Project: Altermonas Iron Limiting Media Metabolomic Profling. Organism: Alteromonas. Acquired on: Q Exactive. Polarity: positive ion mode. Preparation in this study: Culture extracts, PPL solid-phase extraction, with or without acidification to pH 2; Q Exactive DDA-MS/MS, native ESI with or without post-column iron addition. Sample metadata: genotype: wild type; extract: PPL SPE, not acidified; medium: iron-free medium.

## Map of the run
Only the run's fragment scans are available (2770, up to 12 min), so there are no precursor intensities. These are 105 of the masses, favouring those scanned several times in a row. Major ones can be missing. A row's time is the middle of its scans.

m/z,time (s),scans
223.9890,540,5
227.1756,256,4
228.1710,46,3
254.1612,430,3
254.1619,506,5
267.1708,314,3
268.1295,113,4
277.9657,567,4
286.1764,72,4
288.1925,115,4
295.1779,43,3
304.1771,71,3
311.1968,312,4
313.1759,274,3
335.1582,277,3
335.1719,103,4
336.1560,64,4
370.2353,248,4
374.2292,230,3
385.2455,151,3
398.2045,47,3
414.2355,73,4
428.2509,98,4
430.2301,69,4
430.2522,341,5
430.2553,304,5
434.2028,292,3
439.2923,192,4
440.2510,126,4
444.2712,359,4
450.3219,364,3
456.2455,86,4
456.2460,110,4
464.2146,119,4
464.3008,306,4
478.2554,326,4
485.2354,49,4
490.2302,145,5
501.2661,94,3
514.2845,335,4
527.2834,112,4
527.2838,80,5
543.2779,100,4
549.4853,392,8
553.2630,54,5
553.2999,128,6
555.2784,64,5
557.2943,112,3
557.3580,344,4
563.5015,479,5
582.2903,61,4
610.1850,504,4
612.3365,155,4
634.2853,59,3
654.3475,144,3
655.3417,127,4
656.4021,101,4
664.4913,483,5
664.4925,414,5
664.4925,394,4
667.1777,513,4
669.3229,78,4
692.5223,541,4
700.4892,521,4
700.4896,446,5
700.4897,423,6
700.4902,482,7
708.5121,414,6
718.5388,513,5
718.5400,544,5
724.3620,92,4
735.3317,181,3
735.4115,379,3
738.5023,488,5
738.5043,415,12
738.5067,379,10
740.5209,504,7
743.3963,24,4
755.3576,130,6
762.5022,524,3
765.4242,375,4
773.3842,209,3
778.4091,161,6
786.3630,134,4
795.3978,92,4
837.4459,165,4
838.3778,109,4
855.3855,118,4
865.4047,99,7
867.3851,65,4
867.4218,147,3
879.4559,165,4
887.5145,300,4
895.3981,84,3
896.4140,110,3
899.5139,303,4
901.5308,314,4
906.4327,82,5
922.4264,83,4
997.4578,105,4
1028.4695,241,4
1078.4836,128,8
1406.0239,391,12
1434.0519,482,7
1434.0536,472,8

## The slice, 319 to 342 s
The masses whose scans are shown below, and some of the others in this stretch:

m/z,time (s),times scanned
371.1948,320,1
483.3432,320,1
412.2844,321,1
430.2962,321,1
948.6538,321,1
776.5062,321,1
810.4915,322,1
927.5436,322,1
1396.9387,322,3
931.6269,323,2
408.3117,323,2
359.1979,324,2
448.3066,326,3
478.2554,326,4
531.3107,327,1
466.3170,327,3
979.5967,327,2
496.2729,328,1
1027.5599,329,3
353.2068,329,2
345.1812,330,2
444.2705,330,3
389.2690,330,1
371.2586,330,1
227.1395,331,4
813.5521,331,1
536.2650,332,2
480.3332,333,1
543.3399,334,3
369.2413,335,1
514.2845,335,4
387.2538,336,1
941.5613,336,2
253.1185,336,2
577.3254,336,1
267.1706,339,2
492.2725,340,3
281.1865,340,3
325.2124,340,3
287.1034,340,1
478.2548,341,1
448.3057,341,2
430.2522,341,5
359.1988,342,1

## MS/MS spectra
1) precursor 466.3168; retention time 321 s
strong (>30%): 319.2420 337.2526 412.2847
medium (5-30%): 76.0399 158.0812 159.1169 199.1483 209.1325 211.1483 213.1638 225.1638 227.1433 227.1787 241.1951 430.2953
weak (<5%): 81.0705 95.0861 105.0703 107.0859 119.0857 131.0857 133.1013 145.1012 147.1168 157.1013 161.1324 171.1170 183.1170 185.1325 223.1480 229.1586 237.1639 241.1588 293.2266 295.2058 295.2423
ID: Level 2: glycocholic acid | C26H43NO6 | [M+H]+ | C1CC2(C)C(CC1O)CC(O)C1C2CC(O)C2(C)C(C(C)CCC(=O)NCC(=O)O)CCC12.
Assigned peaks: m/z 430.2953 C26H40NO4+ (2 H2O lost) | m/z 412.2847 C26H38NO3+ (3 H2O lost) | m/z 337.2526 C24H33O+ | m/z 319.2420 C24H31+ | m/z 241.1951 C18H25+ | m/z 241.1588 C17H21O+ | m/z 237.1639 C18H21+ | m/z 227.1433 C16H19O+ | m/z 225.1638 C17H21+ | m/z 223.1480 C17H19+ | m/z 213.1638 C16H21+ | m/z 211.1483 C16H19+ | m/z 209.1325 C16H17+ | m/z 199.1483 C15H19+ | m/z 185.1325 C14H17+ | m/z 183.1170 C14H15+ | m/z 171.1170 C13H15+ | m/z 161.1324 C12H17+ | m/z 159.1169 C12H15+ | m/z 158.0812 C7H12NO3+ | m/z 157.1013 C12H13+ | m/z 147.1168 C11H15+ | m/z 145.1012 C11H13+ | m/z 133.1013 C10H13+ | m/z 131.0857 C10H11+ | m/z 119.0857 C9H11+ | m/z 107.0859 C8H11+ | m/z 105.0703 C8H9+ | m/z 95.0861 C7H11+ | m/z 81.0705 C6H9+ | m/z 76.0399 C2H6NO2+

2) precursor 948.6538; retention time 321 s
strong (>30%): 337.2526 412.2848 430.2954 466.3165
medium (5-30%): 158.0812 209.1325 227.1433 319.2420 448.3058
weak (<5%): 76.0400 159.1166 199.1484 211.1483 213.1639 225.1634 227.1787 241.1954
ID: Tentatively glycocholic acid, CC(CCC(=O)NCC(=O)O)C1CCC2C3C(O)CC4CC(O)CCC4(C)C3CC(O)C12C (C26H43NO6, [2M+NH4]+). This ion alone may not settle the call. Confidence 0.68.
Assigned peaks: m/z 466.3165 C26H44NO6+ | m/z 448.3058 C26H42NO5+ | m/z 430.2954 C26H40NO4+ | m/z 412.2848 C26H38NO3+ | m/z 337.2526 C24H33O+ | m/z 319.2420 C24H31+ | m/z 227.1433 C16H19O+ | m/z 213.1639 C16H21+ | m/z 209.1325 C16H17+ | m/z 158.0812 C7H12NO3+ | m/z 76.0400 C2H6NO2+

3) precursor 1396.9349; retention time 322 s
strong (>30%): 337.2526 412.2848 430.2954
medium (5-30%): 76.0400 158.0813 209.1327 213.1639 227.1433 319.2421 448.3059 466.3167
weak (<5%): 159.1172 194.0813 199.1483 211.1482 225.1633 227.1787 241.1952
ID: By mass alone: 158.0813 C7H12NO3+, 76.0400 C2H6NO2+.

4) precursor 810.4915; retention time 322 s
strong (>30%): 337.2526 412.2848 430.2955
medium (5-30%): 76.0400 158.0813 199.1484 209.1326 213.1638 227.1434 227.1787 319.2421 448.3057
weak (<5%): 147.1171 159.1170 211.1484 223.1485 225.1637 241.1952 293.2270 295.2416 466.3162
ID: By mass alone: 158.0813 C7H12NO3+, 76.0400 C2H6NO2+.

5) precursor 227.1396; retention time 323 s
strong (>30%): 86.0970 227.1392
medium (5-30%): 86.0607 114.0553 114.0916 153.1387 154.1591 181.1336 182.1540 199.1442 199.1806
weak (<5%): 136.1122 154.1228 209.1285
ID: Composition C11H19N2O3+; not identified further. Confidence 1.00.
Assigned peaks: m/z 227.1392 C11H19N2O3+ (precursor) | m/z 199.1442 C10H19N2O2+ (CO lost) | m/z 181.1336 C10H17N2O+ (CH2O2 lost) | m/z 153.1387 C9H17N2+ (C2H2O3 lost) | m/z 114.0916 C6H12NO+ | m/z 114.0553 C5H8NO2+ | m/z 86.0970 C5H12N+ | m/z 86.0607 C4H8NO+

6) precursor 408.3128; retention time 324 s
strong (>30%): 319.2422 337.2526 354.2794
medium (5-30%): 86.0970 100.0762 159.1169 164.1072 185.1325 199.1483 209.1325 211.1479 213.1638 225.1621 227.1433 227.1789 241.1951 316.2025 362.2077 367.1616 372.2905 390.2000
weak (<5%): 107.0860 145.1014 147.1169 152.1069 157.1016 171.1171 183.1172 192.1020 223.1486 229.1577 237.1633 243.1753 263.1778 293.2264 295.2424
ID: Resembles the [M+H]+ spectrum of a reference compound (CC(CCC(=O)OCCN)C1CCC2C3C(O)CC4CC(O)CCC4(C)C3CC(O)C12C, m/z 452.3370); the precursor differs by -C2H4O. That gives C24H41NO4 ([M+H]+). The scaffold is a hypothesis.
Assigned peaks: m/z 372.2905 C24H38NO2+ (2 H2O lost) | m/z 337.2526 C24H33O+ | m/z 319.2422 C24H31+ | m/z 295.2424 C22H31+ | m/z 293.2264 C22H29+ | m/z 223.1486 C17H19+ | m/z 213.1638 C16H21+ | m/z 211.1479 C16H19+ | m/z 209.1325 C16H17+ | m/z 199.1483 C15H19+ | m/z 185.1325 C14H17+ | m/z 183.1172 C14H15+ | m/z 171.1171 C13H15+ | m/z 159.1169 C12H15+ | m/z 157.1016 C12H13+ | m/z 152.1069 C9H14NO+ | m/z 147.1169 C11H15+ | m/z 107.0860 C8H11+ | m/z 100.0762 C5H10NO+

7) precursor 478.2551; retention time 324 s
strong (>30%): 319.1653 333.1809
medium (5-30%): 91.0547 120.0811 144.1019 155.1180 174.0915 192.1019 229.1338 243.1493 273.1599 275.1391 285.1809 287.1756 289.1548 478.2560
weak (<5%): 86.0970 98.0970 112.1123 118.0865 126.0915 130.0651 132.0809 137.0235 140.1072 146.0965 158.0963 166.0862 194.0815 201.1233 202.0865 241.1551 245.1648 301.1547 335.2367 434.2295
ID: Ion C24H36N3O7+, likely [M+H]+ of C24H35N3O7; structure open. Confidence 0.93.
Assigned peaks: m/z 478.2560 C24H36N3O7+ (precursor) | m/z 333.1809 C18H25N2O4+ | m/z 319.1653 C17H23N2O4+ | m/z 289.1548 C16H21N2O3+ | m/z 287.1756 C17H23N2O2+ | m/z 285.1809 C14H25N2O4+ | m/z 275.1391 C15H19N2O3+ | m/z 273.1599 C16H21N2O2+ | m/z 245.1648 C15H21N2O+ | m/z 243.1493 C15H19N2O+ | m/z 229.1338 C14H17N2O+ | m/z 201.1233 C9H17N2O3+ | m/z 192.1019 C11H14NO2+ | m/z 174.0915 C11H12NO+ | m/z 155.1180 C8H15N2O+ | m/z 146.0965 C10H12N+ | m/z 144.1019 C7H14NO2+ | m/z 120.0811 C8H10N+ | m/z 98.0970 C6H12N+ | m/z 91.0547 C7H7+

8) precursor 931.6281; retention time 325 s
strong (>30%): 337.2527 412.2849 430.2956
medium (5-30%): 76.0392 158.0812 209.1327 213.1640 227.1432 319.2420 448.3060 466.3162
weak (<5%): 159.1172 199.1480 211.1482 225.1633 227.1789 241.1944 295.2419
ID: Comes out with scan 1, and the two masses fit one molecule, C26H43NO6, as [M+H]+ there and [2M+H]+ here. That would make the ion C52H87N2O12+.
Assigned peaks: m/z 466.3162 C26H44NO6+ | m/z 448.3060 C26H42NO5+ | m/z 430.2956 C26H40NO4+ | m/z 412.2849 C26H38NO3+ | m/z 337.2527 C24H33O+ | m/z 319.2420 C24H31+ | m/z 227.1432 C16H19O+ | m/z 213.1640 C16H21+ | m/z 209.1327 C16H17+ | m/z 158.0812 C7H12NO3+ | m/z 76.0392 C2H6NO2+

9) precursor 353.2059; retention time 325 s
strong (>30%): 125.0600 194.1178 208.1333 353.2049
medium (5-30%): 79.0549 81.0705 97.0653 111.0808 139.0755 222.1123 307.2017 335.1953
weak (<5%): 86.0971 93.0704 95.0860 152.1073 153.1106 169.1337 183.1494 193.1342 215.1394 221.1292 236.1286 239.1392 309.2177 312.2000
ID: Neutral losses: CH2O2 to 307.2017. By mass alone: 125.0600 C7H9O2+, 111.0808 C7H11O+, 97.0653 C6H9O+, 81.0705 C6H9+, 79.0549 C6H7+.

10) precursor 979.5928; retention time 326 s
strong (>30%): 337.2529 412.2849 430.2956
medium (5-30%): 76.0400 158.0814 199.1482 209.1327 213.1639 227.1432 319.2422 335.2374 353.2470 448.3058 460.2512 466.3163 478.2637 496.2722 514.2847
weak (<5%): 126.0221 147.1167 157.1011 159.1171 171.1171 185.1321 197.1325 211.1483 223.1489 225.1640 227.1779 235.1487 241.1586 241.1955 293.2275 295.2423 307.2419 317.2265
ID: By mass alone: 158.0814 C7H12NO3+, 76.0400 C2H6NO2+.

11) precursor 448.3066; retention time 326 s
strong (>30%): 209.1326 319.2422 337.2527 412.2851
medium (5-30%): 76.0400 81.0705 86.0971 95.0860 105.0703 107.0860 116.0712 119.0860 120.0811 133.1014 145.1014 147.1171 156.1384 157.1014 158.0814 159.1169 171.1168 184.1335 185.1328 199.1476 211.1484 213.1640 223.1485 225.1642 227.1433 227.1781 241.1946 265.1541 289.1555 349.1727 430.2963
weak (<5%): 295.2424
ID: Elutes with scan 1, and the two masses fit one molecule, C26H43NO6, as [M+H]+ there and [M+H-H2O]+ here. So this ion is probably C26H42NO5+.
Assigned peaks: m/z 430.2963 C26H40NO4+ (H2O lost) | m/z 412.2851 C26H38NO3+ (2 H2O lost) | m/z 337.2527 C24H33O+ | m/z 319.2422 C24H31+ | m/z 295.2424 C22H31+ | m/z 241.1946 C18H25+ | m/z 227.1433 C16H19O+ | m/z 225.1642 C17H21+ | m/z 223.1485 C17H19+ | m/z 213.1640 C16H21+ | m/z 211.1484 C16H19+ | m/z 209.1326 C16H17+ | m/z 199.1476 C15H19+ | m/z 185.1328 C14H17+ | m/z 184.1335 C10H18NO2+ | m/z 171.1168 C13H15+ | m/z 159.1169 C12H15+ | m/z 158.0814 C7H12NO3+ | m/z 157.1014 C12H13+ | m/z 156.1384 C9H18NO+ | m/z 147.1171 C11H15+ | m/z 145.1014 C11H13+ | m/z 133.1014 C10H13+ | m/z 120.0811 C8H10N+ | m/z 119.0860 C9H11+ | m/z 116.0712 C5H10NO2+ | m/z 107.0860 C8H11+ | m/z 105.0703 C8H9+ | m/z 95.0860 C7H11+ | m/z 86.0971 C5H12N+ | m/z 81.0705 C6H9+ | m/z 76.0400 C2H6NO2+

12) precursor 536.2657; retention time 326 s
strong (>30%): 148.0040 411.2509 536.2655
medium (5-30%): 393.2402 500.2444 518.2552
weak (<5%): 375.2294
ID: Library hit: CC(CCC(=O)NCCS(=O)(=O)O)C1CCC2C3C(O)CC4CC(=O)CCC4(C)C3CC(O)C12C; C26H43NO7S; [M+Na]+.
Assigned peaks: m/z 536.2655 C26H43NNaO7S+ (precursor) | m/z 411.2509 C24H36NaO4+

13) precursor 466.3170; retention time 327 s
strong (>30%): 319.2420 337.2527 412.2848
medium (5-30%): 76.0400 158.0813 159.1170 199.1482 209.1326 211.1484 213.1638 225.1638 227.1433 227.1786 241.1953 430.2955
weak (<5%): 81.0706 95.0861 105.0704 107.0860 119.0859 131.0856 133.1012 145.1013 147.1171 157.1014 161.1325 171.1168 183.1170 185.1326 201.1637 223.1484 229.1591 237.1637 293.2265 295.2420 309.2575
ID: Putatively glycocholic acid (C26H43NO6, [M+H]+): CC(CCC(=O)NCC(=O)O)C1CCC2C3C(O)CC4CC(O)CCC4(C)C3CC(O)C12C.
Assigned peaks: m/z 430.2955 C26H40NO4+ (2 H2O lost) | m/z 412.2848 C26H38NO3+ (3 H2O lost) | m/z 337.2527 C24H33O+ | m/z 319.2420 C24H31+ | m/z 241.1953 C18H25+ | m/z 237.1637 C18H21+ | m/z 227.1433 C16H19O+ | m/z 225.1638 C17H21+ | m/z 223.1484 C17H19+ | m/z 213.1638 C16H21+ | m/z 211.1484 C16H19+ | m/z 209.1326 C16H17+ | m/z 201.1637 C15H21+ | m/z 199.1482 C15H19+ | m/z 185.1326 C14H17+ | m/z 183.1170 C14H15+ | m/z 171.1168 C13H15+ | m/z 161.1325 C12H17+ | m/z 159.1170 C12H15+ | m/z 158.0813 C7H12NO3+ | m/z 157.1014 C12H13+ | m/z 147.1171 C11H15+ | m/z 145.1013 C11H13+ | m/z 133.1012 C10H13+ | m/z 131.0856 C10H11+ | m/z 119.0859 C9H11+ | m/z 107.0860 C8H11+ | m/z 105.0704 C8H9+ | m/z 95.0861 C7H11+ | m/z 81.0706 C6H9+ | m/z 76.0400 C2H6NO2+

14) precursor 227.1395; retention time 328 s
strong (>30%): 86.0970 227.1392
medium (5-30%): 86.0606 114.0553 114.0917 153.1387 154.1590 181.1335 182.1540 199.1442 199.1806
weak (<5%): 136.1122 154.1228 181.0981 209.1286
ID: Composition C11H19N2O3+; not identified further. Confidence 1.00.
Assigned peaks: m/z 227.1392 C11H19N2O3+ (precursor) | m/z 199.1442 C10H19N2O2+ (CO lost) | m/z 181.1335 C10H17N2O+ (CH2O2 lost) | m/z 153.1387 C9H17N2+ (C2H2O3 lost) | m/z 114.0917 C6H12NO+ | m/z 114.0553 C5H8NO2+ | m/z 86.0970 C5H12N+ | m/z 86.0606 C4H8NO+

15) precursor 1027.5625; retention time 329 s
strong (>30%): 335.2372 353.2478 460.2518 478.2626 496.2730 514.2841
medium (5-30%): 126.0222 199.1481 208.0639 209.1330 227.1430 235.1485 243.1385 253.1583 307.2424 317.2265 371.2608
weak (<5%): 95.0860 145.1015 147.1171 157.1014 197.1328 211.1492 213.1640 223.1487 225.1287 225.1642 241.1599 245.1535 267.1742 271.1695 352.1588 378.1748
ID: Comes out with scan 12, and together they fit one molecule, C26H43NO7S, as [M+Na]+ there and [2M+H]+ here. The ion is then C52H87N2O14S2+.
Assigned peaks: m/z 514.2841 C26H44NO7S+ | m/z 496.2730 C26H42NO6S+ | m/z 478.2626 C26H40NO5S+ | m/z 460.2518 C26H38NO4S+ | m/z 378.1748 C20H28NO4S+ | m/z 371.2608 C21H39O3S+ | m/z 243.1385 C16H19O2+ | m/z 227.1430 C16H19O+ | m/z 208.0639 C7H14NO4S+ | m/z 199.1481 C15H19+ | m/z 126.0222 C2H8NO3S+

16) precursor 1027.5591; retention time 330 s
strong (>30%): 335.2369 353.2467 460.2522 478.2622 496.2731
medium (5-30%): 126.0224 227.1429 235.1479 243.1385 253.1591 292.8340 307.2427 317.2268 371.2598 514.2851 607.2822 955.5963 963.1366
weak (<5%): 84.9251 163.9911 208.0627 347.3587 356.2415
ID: Elutes with scan 12, and the two masses fit one molecule, C26H43NO7S, as [M+Na]+ there and [2M+H]+ here. The ion is then C52H87N2O14S2+.
Assigned peaks: m/z 955.5963 C50H87N2O13S+ (C2OS lost) | m/z 607.2822 C25H51O12S2+ | m/z 496.2731 C26H42NO6S+ | m/z 478.2622 C26H40NO5S+ | m/z 460.2522 C26H38NO4S+ | m/z 371.2598 C24H35O3+ | m/z 356.2415 C23H34NS+ | m/z 353.2467 C16H37N2O4S+ | m/z 243.1385 C16H19O2+ | m/z 227.1429 C16H19O+ | m/z 126.0224 C2H8NO3S+

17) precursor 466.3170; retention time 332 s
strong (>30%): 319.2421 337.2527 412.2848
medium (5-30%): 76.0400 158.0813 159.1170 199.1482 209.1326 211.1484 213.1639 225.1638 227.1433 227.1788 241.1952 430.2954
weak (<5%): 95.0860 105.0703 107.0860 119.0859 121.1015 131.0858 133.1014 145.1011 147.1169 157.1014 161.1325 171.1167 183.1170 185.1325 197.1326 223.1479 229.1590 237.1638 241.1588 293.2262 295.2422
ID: [M+H]+ of glycocholic acid (C26H43NO6); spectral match. CC(CCC(=O)NCC(=O)O)C1CCC2C3C(O)CC4CC(O)CCC4(C)C3CC(O)C12C.
Assigned peaks: m/z 430.2954 C26H40NO4+ (2 H2O lost) | m/z 412.2848 C26H38NO3+ (3 H2O lost) | m/z 337.2527 C24H33O+ | m/z 319.2421 C24H31+ | m/z 241.1952 C18H25+ | m/z 241.1588 C17H21O+ | m/z 237.1638 C18H21+ | m/z 227.1433 C16H19O+ | m/z 225.1638 C17H21+ | m/z 223.1479 C17H19+ | m/z 213.1639 C16H21+ | m/z 211.1484 C16H19+ | m/z 209.1326 C16H17+ | m/z 199.1482 C15H19+ | m/z 197.1326 C15H17+ | m/z 185.1325 C14H17+ | m/z 183.1170 C14H15+ | m/z 171.1167 C13H15+ | m/z 161.1325 C12H17+ | m/z 159.1170 C12H15+ | m/z 158.0813 C7H12NO3+ | m/z 157.1014 C12H13+ | m/z 147.1169 C11H15+ | m/z 145.1011 C11H13+ | m/z 133.1014 C10H13+ | m/z 131.0858 C10H11+ | m/z 121.1015 C9H13+ | m/z 119.0859 C9H11+ | m/z 107.0860 C8H11+ | m/z 105.0703 C8H9+ | m/z 95.0860 C7H11+ | m/z 76.0400 C2H6NO2+

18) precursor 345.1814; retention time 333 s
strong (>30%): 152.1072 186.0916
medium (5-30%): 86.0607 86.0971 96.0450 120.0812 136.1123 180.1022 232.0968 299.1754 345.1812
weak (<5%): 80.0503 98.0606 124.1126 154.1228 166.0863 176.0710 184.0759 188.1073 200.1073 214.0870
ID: Ion C19H25N2O4+, likely [M+H]+ of C19H24N2O4; structure open. Confidence 0.84. Likely class: Carboxylic acids and derivatives.
Assigned peaks: m/z 345.1812 C19H25N2O4+ (precursor) | m/z 299.1754 C18H23N2O2+ (CH2O2 lost) | m/z 232.0968 C13H14NO3+ | m/z 186.0916 C12H12NO+ | m/z 180.1022 C10H14NO2+ | m/z 166.0863 C9H12NO2+ | m/z 152.1072 C9H14NO+ | m/z 136.1123 C9H14N+ | m/z 120.0812 C8H10N+ | m/z 96.0450 C5H6NO+ | m/z 86.0971 C5H12N+ | m/z 86.0607 C4H8NO+

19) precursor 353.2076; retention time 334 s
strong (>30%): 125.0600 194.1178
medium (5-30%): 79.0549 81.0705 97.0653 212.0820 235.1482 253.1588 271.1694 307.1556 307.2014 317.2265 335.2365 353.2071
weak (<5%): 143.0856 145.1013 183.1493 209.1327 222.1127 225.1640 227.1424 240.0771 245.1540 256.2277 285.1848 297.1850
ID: Ion C18H29N2O5+, likely [M+H]+ of C18H28N2O5; structure open. Confidence 0.93. Likely class: Carboxylic acids and derivatives.
Assigned peaks: m/z 353.2071 C18H29N2O5+ (precursor) | m/z 307.2014 C17H27N2O3+ (CH2O2 lost) | m/z 307.1556 C17H23O5+ (CH6N2 lost) | m/z 245.1540 C16H21O2+ | m/z 222.1127 C12H16NO3+ | m/z 194.1178 C11H16NO2+ | m/z 125.0600 C7H9O2+ | m/z 97.0653 C6H9O+ | m/z 81.0705 C6H9+ | m/z 79.0549 C6H7+

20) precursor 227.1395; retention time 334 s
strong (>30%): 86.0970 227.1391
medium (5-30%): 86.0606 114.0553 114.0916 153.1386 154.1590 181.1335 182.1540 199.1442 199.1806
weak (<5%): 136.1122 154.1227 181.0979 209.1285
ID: Composition C11H19N2O3+; not identified further. Confidence 1.00.
Assigned peaks: m/z 227.1391 C11H19N2O3+ (precursor) | m/z 199.1442 C10H19N2O2+ (CO lost) | m/z 181.1335 C10H17N2O+ (CH2O2 lost) | m/z 153.1386 C9H17N2+ (C2H2O3 lost) | m/z 114.0916 C6H12NO+ | m/z 114.0553 C5H8NO2+ | m/z 86.0970 C5H12N+ | m/z 86.0606 C4H8NO+

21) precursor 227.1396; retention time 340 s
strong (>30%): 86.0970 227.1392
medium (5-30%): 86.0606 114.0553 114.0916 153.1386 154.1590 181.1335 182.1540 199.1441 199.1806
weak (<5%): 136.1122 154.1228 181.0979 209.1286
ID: Composition C11H19N2O3+; not identified further. Confidence 1.00.
Assigned peaks: m/z 227.1392 C11H19N2O3+ (precursor) | m/z 209.1286 C11H17N2O2+ (H2O lost) | m/z 199.1441 C10H19N2O2+ (CO lost) | m/z 181.1335 C10H17N2O+ (CH2O2 lost) | m/z 153.1386 C9H17N2+ (C2H2O3 lost) | m/z 114.0916 C6H12NO+ | m/z 114.0553 C5H8NO2+ | m/z 86.0970 C5H12N+ | m/z 86.0606 C4H8NO+

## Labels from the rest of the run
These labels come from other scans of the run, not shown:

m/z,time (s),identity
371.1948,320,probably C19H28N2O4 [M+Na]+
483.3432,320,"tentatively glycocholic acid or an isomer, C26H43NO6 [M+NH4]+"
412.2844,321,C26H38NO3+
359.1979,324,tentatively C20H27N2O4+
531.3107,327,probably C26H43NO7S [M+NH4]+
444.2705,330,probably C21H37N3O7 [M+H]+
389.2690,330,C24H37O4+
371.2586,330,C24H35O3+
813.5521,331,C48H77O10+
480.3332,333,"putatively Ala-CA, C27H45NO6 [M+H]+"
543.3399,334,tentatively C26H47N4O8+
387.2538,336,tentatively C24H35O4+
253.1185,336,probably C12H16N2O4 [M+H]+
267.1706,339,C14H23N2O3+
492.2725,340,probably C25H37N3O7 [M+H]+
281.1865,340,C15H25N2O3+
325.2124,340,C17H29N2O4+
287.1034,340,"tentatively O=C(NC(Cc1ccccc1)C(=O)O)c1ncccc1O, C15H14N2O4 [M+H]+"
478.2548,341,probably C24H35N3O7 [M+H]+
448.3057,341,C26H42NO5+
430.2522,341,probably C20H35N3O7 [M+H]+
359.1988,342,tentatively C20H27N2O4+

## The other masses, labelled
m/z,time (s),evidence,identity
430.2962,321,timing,probably [M+H-2H2O]+ of the molecule that gives 483.3432 (tentatively glycocholic acid or an isomer)
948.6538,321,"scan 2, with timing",probably [2M+NH4]+ of the molecule that gives 483.3432 (tentatively glycocholic acid or an isomer)
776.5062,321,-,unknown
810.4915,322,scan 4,unknown
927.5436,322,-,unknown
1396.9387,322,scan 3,unknown
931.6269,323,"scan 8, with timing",probably [2M+H]+ of the molecule that gives 466.3170 (putatively glycocholic acid)
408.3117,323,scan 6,probably C24H41NO4 [M+H]+
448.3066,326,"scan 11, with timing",probably [M+H-H2O]+ of the molecule that gives 466.3170 (putatively glycocholic acid)
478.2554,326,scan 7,probably C24H35N3O7 [M+H]+
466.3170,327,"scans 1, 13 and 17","putatively glycocholic acid, C26H43NO6 [M+H]+"
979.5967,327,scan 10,unknown
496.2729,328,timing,probably [M+H-H2O]+ of the molecule that gives 531.3107 (C26H43NO7S)
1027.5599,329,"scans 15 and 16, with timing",probably [2M+H]+ of the molecule that gives 536.2650 (C26H43NO7S)
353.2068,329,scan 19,probably C18H28N2O5 [M+H]+
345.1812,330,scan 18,probably C19H24N2O4 [M+H]+
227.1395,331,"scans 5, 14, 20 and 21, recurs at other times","C11H19N2O3+ (perhaps background, or a peak's tail)"
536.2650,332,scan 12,"putatively CC(CCC(=O)NCCS(=O)(=O)O)C1CCC2C3C(O)CC4CC(=O)CCC4(C)C3CC(O)C12C, C26H43NO7S [M+Na]+"
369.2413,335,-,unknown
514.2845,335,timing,probably [M+H]+ of the molecule that gives 536.2650 (C26H43NO7S)
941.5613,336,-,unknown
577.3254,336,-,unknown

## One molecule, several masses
- At 320 s, 3 masses probably come from one molecule, tentatively glycocholic acid or an isomer (C26H43NO6): 483.3432 [M+NH4]+, 430.2962 [M+H-2H2O]+ and 948.6538 [2M+NH4]+.
- At 327 s, 2 masses probably come from one molecule, C26H43NO7S: 531.3107 [M+NH4]+ and 496.2729 [M+H-H2O]+.
- At 327 s, 3 masses probably come from one molecule, putatively glycocholic acid (C26H43NO6): 466.3170 [M+H]+, 448.3066 [M+H-H2O]+ and 931.6269 [2M+H]+.
- At 332 s, 3 masses probably come from one molecule, putatively CC(CCC(=O)NCCS(=O)(=O)O)C1CCC2C3C(O)CC4CC(=O)CCC4(C)C3CC(O)C12C (C26H43NO7S): 536.2650 [M+Na]+, 514.2845 [M+H]+ and 1027.5599 [2M+H]+.